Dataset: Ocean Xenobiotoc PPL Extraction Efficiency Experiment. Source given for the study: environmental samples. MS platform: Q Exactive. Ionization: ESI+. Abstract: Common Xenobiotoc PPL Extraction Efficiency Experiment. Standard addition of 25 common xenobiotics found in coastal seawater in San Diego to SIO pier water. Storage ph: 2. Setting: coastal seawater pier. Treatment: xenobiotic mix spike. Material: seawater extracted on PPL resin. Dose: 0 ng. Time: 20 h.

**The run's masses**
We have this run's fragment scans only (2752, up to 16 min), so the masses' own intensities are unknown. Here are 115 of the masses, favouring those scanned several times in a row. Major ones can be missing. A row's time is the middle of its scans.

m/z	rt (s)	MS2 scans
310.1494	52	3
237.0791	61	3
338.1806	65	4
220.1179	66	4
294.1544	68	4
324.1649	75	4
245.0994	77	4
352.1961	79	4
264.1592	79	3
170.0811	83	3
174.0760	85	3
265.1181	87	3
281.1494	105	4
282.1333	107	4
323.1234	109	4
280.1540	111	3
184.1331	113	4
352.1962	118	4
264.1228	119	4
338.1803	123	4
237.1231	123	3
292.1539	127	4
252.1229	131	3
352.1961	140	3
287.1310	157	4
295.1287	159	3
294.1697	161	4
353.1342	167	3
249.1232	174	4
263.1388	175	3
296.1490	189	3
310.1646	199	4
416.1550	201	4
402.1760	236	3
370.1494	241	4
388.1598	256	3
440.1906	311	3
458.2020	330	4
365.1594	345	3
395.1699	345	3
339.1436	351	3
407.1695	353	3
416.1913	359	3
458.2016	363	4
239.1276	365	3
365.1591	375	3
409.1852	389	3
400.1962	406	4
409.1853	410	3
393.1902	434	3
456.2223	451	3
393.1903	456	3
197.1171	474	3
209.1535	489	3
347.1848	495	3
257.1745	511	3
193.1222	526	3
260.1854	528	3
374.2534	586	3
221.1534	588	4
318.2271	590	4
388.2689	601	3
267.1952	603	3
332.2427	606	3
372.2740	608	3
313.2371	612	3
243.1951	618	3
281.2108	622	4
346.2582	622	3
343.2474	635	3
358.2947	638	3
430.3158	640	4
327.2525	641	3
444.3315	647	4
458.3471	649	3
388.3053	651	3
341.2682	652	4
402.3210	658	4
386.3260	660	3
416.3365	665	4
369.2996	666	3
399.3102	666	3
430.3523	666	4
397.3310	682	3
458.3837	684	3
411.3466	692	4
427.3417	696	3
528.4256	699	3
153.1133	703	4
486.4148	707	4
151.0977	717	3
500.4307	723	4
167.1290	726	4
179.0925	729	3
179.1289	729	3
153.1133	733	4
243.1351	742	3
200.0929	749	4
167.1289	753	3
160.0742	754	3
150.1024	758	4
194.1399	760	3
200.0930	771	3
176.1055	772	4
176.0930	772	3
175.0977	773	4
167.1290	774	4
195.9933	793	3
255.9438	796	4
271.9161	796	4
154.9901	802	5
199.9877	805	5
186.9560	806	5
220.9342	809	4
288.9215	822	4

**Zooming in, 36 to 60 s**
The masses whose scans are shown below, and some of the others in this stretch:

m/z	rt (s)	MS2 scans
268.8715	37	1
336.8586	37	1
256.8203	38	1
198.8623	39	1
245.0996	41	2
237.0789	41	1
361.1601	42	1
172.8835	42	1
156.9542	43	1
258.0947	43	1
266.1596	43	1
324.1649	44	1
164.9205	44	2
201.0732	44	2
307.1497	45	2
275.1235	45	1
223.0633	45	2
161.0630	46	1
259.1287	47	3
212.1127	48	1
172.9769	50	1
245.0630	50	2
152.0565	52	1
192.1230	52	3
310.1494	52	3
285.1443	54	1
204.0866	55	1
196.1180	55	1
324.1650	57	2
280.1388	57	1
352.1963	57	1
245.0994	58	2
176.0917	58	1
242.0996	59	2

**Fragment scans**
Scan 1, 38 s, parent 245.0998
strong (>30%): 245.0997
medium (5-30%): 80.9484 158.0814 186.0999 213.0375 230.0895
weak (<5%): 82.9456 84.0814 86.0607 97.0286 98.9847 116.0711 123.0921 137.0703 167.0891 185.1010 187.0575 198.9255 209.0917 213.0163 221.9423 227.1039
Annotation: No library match. Formula: undetermined. Low-mass fragments fit 123.0921 C7H11N2+, 116.0711 C5H10NO2+, 86.0607 C4H8NO+, 84.0814 C5H10N+.

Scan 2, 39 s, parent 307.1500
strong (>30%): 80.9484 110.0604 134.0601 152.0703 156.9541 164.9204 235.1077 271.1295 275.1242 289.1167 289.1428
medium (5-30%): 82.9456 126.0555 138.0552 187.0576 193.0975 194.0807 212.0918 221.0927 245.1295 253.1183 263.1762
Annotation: C12H23N2O7+; most likely C12H22N2O7 as [M+H]+. No structure assigned. This scan alone may not settle the call.
Peak assignments:
289.1167 C12H19NO7+•
275.1242 C11H19N2O6+ (CH4O lost)
271.1295 C12H19N2O5+ (2 H2O lost)
253.1183 C12H17N2O4+ (3 H2O lost)
235.1077 C12H15N2O3+
221.0927 C11H13N2O3+
212.0918 C10H14NO4+
194.0807 C10H12NO3+
193.0975 C10H13N2O2+
152.0703 C8H10NO2+
138.0552 C7H8NO2+
134.0601 C8H8NO+
126.0555 C6H8NO2+
110.0604 C6H8NO+

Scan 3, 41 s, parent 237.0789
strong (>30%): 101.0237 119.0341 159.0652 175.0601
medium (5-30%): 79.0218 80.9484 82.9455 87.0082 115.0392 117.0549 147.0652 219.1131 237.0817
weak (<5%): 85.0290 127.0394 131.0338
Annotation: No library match. Ranked ion formulas (unconfirmed): C9H17O5S+ 0.86. Top candidate: [M+H]+ of C9H16O5S. If C9H17O5S+: assigned product ions: 175.0601 C7H11O5+, 159.0652 C7H11O4+, 147.0652 C6H11O4+, 119.0341 C4H7O4+, 117.0549 C5H9O3+, 115.0392 C5H7O3+, 101.0237 C4H5O3+, 87.0082 C3H3O3+, 79.0218 C2H7OS+.

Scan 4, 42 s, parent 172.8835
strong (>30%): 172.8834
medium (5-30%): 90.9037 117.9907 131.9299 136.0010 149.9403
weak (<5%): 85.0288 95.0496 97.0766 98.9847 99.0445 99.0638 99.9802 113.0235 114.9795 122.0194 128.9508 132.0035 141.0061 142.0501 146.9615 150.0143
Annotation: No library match. Formula: undetermined.

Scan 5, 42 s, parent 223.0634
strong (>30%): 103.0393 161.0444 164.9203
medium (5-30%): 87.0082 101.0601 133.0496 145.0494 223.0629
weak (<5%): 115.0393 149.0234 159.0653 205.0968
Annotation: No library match. Formula: undetermined. Low-mass fragments fit 103.0393 C4H7O3+, 101.0601 C5H9O2+, 87.0082 C3H3O3+.

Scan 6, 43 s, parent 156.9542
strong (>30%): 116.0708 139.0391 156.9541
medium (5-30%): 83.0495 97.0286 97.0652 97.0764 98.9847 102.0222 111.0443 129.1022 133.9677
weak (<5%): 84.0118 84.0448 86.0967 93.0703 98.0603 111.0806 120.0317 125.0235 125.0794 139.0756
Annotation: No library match. Formula: undetermined.

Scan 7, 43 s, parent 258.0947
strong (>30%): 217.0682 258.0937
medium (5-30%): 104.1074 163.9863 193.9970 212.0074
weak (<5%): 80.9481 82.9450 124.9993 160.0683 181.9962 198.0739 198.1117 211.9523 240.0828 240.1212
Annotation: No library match. Ranked ion formulas (unconfirmed): C15H16NOS+ 0.73. Top candidate: [M+H]+ of C15H15NOS. Low-mass fragments fit 104.1074 C5H14NO+.

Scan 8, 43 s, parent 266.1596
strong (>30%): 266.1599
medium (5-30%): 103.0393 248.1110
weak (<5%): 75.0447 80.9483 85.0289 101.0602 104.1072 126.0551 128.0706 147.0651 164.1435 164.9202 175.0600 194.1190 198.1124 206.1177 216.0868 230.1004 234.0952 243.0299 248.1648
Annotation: Ion formula probably C11H24NO6+. The call may need more than this one scan.
Peak assignments:
266.1599 precursor
198.1124 C10H16NO3+
194.1190 C11H16NO2+
147.0651 C6H11O4+
103.0393 C4H7O3+
101.0602 C5H9O2+
85.0289 C4H5O2+
75.0447 C3H7O2+

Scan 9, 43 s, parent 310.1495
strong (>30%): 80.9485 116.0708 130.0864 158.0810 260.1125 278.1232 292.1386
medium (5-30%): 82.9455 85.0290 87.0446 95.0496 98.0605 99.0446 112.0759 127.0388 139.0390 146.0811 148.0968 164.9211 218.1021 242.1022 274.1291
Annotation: C12H24NO8+; most likely C12H23NO8 as [M+H]+. No structure assigned.
Peak assignments:
274.1291 C12H20NO6+ (2 H2O lost)
242.1022 C11H16NO5+
218.1021 C9H16NO5+ (C3H8O3 lost)
158.0810 C7H12NO3+
148.0968 C6H14NO3+
146.0811 C6H12NO3+
139.0390 C7H7O3+
130.0864 C6H12NO2+
127.0388 C6H7O3+
116.0708 C5H10NO2+
112.0759 C6H10NO+
99.0446 C5H7O2+
98.0605 C5H8NO+
95.0496 C6H7O+
87.0446 C4H7O2+
85.0290 C4H5O2+

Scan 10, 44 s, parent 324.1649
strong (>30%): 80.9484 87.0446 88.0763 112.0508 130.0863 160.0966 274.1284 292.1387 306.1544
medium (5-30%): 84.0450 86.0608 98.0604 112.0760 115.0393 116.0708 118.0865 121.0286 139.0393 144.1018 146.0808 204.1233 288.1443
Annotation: C13H26NO8+; most likely C13H25NO8 as [M+H]+. No structure assigned. This scan alone may not settle the call.
Peak assignments:
288.1443 C13H22NO6+ (2 H2O lost)
274.1284 C12H20NO6+
204.1233 C9H18NO4+
160.0966 C7H14NO3+
146.0808 C6H12NO3+
144.1018 C7H14NO2+
139.0393 C7H7O3+
130.0863 C6H12NO2+
121.0286 C7H5O2+
118.0865 C5H12NO2+
116.0708 C5H10NO2+
115.0393 C5H7O3+
112.0760 C6H10NO+
98.0604 C5H8NO+
88.0763 C4H10NO+
87.0446 C4H7O2+
86.0608 C4H8NO+
84.0450 C4H6NO+

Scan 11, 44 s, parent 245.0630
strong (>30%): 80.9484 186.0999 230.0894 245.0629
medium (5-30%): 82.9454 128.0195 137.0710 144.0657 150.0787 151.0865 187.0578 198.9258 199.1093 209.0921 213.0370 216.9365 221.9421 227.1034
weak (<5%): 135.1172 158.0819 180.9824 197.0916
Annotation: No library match. Formula: undetermined. Low-mass fragments fit 137.0710 C7H9N2O+.

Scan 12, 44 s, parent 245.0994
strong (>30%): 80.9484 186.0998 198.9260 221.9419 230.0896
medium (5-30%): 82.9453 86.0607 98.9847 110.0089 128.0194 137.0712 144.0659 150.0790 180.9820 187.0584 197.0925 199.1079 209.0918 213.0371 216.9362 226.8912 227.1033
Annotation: Ion formula probably C9H18NaO6+. The call may need more than this one scan.

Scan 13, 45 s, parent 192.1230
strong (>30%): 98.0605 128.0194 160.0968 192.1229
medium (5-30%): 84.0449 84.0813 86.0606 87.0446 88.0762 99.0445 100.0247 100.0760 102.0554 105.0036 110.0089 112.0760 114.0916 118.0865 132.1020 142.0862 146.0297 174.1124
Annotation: C8H18NO4+; most likely C8H17NO4 as [M+H]+. No structure assigned. This scan alone may not settle the call.
Peak assignments:
192.1229 precursor
174.1124 C8H16NO3+ (H2O lost)
160.0968 C7H14NO3+ (CH4O lost)
142.0862 C7H12NO2+
132.1020 C6H14NO2+ (C2H4O2 lost)
118.0865 C5H12NO2+ (C3H6O2 lost)
114.0916 C6H12NO+ (C2H6O3 lost)
112.0760 C6H10NO+
102.0554 C4H8NO2+ (C4H10O2 lost)
100.0760 C5H10NO+ (C3H8O3 lost)
99.0445 C5H7O2+
98.0605 C5H8NO+
88.0762 C4H10NO+
87.0446 C4H7O2+
86.0606 C4H8NO+
84.0813 C5H10N+
84.0449 C4H6NO+

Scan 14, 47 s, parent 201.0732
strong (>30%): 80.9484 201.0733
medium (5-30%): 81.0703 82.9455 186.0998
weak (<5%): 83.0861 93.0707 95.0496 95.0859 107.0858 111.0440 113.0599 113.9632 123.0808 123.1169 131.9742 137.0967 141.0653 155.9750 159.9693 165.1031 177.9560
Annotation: Ion formula probably C7H14NaO5+. This scan alone may not settle the call.

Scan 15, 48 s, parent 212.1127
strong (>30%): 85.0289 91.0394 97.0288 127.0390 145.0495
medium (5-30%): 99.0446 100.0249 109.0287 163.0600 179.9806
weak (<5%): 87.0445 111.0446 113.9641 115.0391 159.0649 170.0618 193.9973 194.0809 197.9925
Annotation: Tentatively Methyl beta-galactoside, COC1OC(CO)C(O)C(O)C1O or a related isomer (C7H14O6, [M+NH4]+). Likely class: Organooxygen compounds.
Peak assignments:
163.0600 C6H11O5+
145.0495 C6H9O4+
127.0390 C6H7O3+
109.0287 C6H5O2+
99.0446 C5H7O2+
97.0288 C5H5O2+
91.0394 C3H7O3+
87.0445 C4H7O2+
85.0289 C4H5O2+

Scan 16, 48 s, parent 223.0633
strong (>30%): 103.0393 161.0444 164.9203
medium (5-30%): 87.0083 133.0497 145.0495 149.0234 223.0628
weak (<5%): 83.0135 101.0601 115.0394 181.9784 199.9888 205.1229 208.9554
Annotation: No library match. Formula: undetermined. Low-mass fragments fit 133.0497 C5H9O4+, 103.0393 C4H7O3+, 87.0083 C3H3O3+.

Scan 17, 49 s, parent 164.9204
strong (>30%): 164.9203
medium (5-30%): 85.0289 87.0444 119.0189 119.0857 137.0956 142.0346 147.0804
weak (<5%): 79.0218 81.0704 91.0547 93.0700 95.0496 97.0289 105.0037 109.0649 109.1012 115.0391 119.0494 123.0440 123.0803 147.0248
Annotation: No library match. Formula: undetermined.

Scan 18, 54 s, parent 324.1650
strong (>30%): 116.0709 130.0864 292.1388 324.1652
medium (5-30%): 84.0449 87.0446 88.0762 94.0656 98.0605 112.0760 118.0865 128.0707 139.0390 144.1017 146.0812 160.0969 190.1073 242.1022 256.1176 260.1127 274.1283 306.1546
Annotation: C13H26NO8+; most likely C13H25NO8 as [M+H]+. No structure assigned. Likely class: Organooxygen compounds.
Peak assignments:
324.1652 precursor
306.1546 C13H24NO7+ (H2O lost)
274.1283 C12H20NO6+
260.1127 C11H18NO6+
242.1022 C11H16NO5+
190.1073 C8H16NO4+
160.0969 C7H14NO3+
146.0812 C6H12NO3+
144.1017 C7H14NO2+
139.0390 C7H7O3+
130.0864 C6H12NO2+
128.0707 C6H10NO2+
118.0865 C5H12NO2+
116.0709 C5H10NO2+
112.0760 C6H10NO+
98.0605 C5H8NO+
94.0656 C6H8N+
88.0762 C4H10NO+
87.0446 C4H7O2+
84.0449 C4H6NO+

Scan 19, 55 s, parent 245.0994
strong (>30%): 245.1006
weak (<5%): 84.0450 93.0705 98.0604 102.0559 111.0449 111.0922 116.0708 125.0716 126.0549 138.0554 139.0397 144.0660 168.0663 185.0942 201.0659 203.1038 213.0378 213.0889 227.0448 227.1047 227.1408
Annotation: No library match. Formula: undetermined. Low-mass fragments fit 168.0663 C8H10NO3+, 138.0554 C7H8NO2+, 126.0549 C6H8NO2+, 116.0708 C5H10NO2+, 111.0922 C6H11N2+, 98.0604 C5H8NO+, 93.0705 C7H9+.

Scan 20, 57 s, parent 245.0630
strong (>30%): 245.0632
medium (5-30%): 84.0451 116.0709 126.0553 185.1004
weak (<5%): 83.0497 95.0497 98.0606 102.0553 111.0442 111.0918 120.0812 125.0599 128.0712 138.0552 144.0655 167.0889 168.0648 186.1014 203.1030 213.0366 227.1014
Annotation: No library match. Formula: undetermined. Precursor loses CH4O to 213.0366. Low-mass fragments fit 138.0552 C7H8NO2+, 126.0553 C6H8NO2+, 102.0553 C4H8NO2+, 95.0497 C6H7O+, 83.0497 C5H7O+.

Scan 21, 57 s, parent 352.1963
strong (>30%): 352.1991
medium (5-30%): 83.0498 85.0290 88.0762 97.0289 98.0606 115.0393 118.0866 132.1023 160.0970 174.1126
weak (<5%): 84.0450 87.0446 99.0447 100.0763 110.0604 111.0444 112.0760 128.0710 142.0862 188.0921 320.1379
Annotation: C15H30NO8+; most likely C15H29NO8 as [M+H]+. No structure assigned. Likely class: Organooxygen compounds. This scan alone may not settle the call.
Peak assignments:
352.1991 precursor
188.0921 C8H14NO4+
174.1126 C8H16NO3+
160.0970 C7H14NO3+
142.0862 C7H12NO2+
132.1023 C6H14NO2+
128.0710 C6H10NO2+
118.0866 C5H12NO2+
115.0393 C5H7O3+
112.0760 C6H10NO+
111.0444 C6H7O2+
110.0604 C6H8NO+
100.0763 C5H10NO+
99.0447 C5H7O2+
98.0606 C5H8NO+
97.0289 C5H5O2+
88.0762 C4H10NO+
87.0446 C4H7O2+
85.0290 C4H5O2+
84.0450 C4H6NO+
83.0498 C5H7O+

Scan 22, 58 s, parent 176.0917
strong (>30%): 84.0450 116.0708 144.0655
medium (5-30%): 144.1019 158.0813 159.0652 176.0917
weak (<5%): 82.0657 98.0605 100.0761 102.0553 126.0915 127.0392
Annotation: [M+H]+ of C7H13NO4; best candidate, uncertain: dimethyl 2-aminopentanedioate, COC(=O)CCC(N)C(=O)OC.
Peak assignments:
176.0917 precursor
159.0652 C7H11O4+ (NH3 lost)
158.0813 C7H12NO3+ (H2O lost)
144.0655 C6H10NO3+ (CH4O lost)
116.0708 C5H10NO2+ (C2H4O2 lost)
98.0605 C5H8NO+ (C2H6O3 lost)
84.0450 C4H6NO+ (C3H8O3 lost)
82.0657 C5H8N+ (C2H6O4 lost)
Candidates for C7H13NO4 [M+H]+, with the chance of each:
0.70 dimethyl 2-aminopentanedioate, COC(=O)CCC(N)C(=O)OC
0.30 other

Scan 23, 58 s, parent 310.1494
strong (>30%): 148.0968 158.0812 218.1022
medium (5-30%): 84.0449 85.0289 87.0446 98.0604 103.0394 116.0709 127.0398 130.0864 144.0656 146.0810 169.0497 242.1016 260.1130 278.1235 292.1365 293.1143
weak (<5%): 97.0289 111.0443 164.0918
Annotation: C12H24NO8+; most likely C12H23NO8 as [M+H]+. No structure assigned.
Peak assignments:
278.1235 C11H20NO7+ (CH4O lost)
260.1130 C11H18NO6+
218.1022 C9H16NO5+ (C3H8O3 lost)
169.0497 C8H9O4+
164.0918 C6H14NO4+
158.0812 C7H12NO3+
148.0968 C6H14NO3+
146.0810 C6H12NO3+
144.0656 C6H10NO3+
130.0864 C6H12NO2+
127.0398 C6H7O3+
116.0709 C5H10NO2+
111.0443 C6H7O2+
103.0394 C4H7O3+
98.0604 C5H8NO+
97.0289 C5H5O2+
87.0446 C4H7O2+
85.0289 C4H5O2+
84.0449 C4H6NO+
Candidates for C12H23NO8 [M+H]+, with the chance of each:
0.07 COC1OC(CC2(CO)NCC(O)C2O)C(O)C(O)C1O
0.05 COC1OC(CN2CC(O)C(O)C2CO)C(O)C(O)C1O
0.88 other

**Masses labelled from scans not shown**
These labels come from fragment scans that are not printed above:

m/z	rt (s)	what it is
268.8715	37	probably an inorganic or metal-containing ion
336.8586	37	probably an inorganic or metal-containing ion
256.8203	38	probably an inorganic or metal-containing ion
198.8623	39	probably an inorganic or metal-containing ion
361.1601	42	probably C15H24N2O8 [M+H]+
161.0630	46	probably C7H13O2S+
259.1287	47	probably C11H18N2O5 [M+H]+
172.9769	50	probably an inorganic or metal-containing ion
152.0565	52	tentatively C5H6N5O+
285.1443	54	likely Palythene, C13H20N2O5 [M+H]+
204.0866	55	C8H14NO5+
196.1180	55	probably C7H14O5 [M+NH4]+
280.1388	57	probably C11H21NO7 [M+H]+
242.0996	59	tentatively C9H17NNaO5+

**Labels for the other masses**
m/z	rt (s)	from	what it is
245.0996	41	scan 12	tentatively C9H18NaO6+
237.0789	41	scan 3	unknown
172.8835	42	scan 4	unknown
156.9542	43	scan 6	unknown
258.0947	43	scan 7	unknown
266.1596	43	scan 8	tentatively C11H24NO6+
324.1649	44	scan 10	probably C13H25NO8 [M+H]+
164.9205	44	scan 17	unknown
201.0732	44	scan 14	tentatively C7H14NaO5+
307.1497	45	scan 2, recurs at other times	probably C12H22N2O7 [M+H]+ (perhaps background, or a peak's tail)
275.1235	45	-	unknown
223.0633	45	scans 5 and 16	unknown
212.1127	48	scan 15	tentatively Methyl beta-galactoside or an isomer, C7H14O6 [M+NH4]+
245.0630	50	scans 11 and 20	unknown
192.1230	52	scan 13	probably C8H17NO4 [M+H]+
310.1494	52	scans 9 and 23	probably C12H23NO8 [M+H]+
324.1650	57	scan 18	probably C13H25NO8 [M+H]+
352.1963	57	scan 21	probably C15H29NO8 [M+H]+, in a PEG-type series, so probably a contaminant
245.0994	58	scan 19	unknown
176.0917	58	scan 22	tentatively dimethyl 2-aminopentanedioate, C7H13NO4 [M+H]+, though it lies in a PEG-type series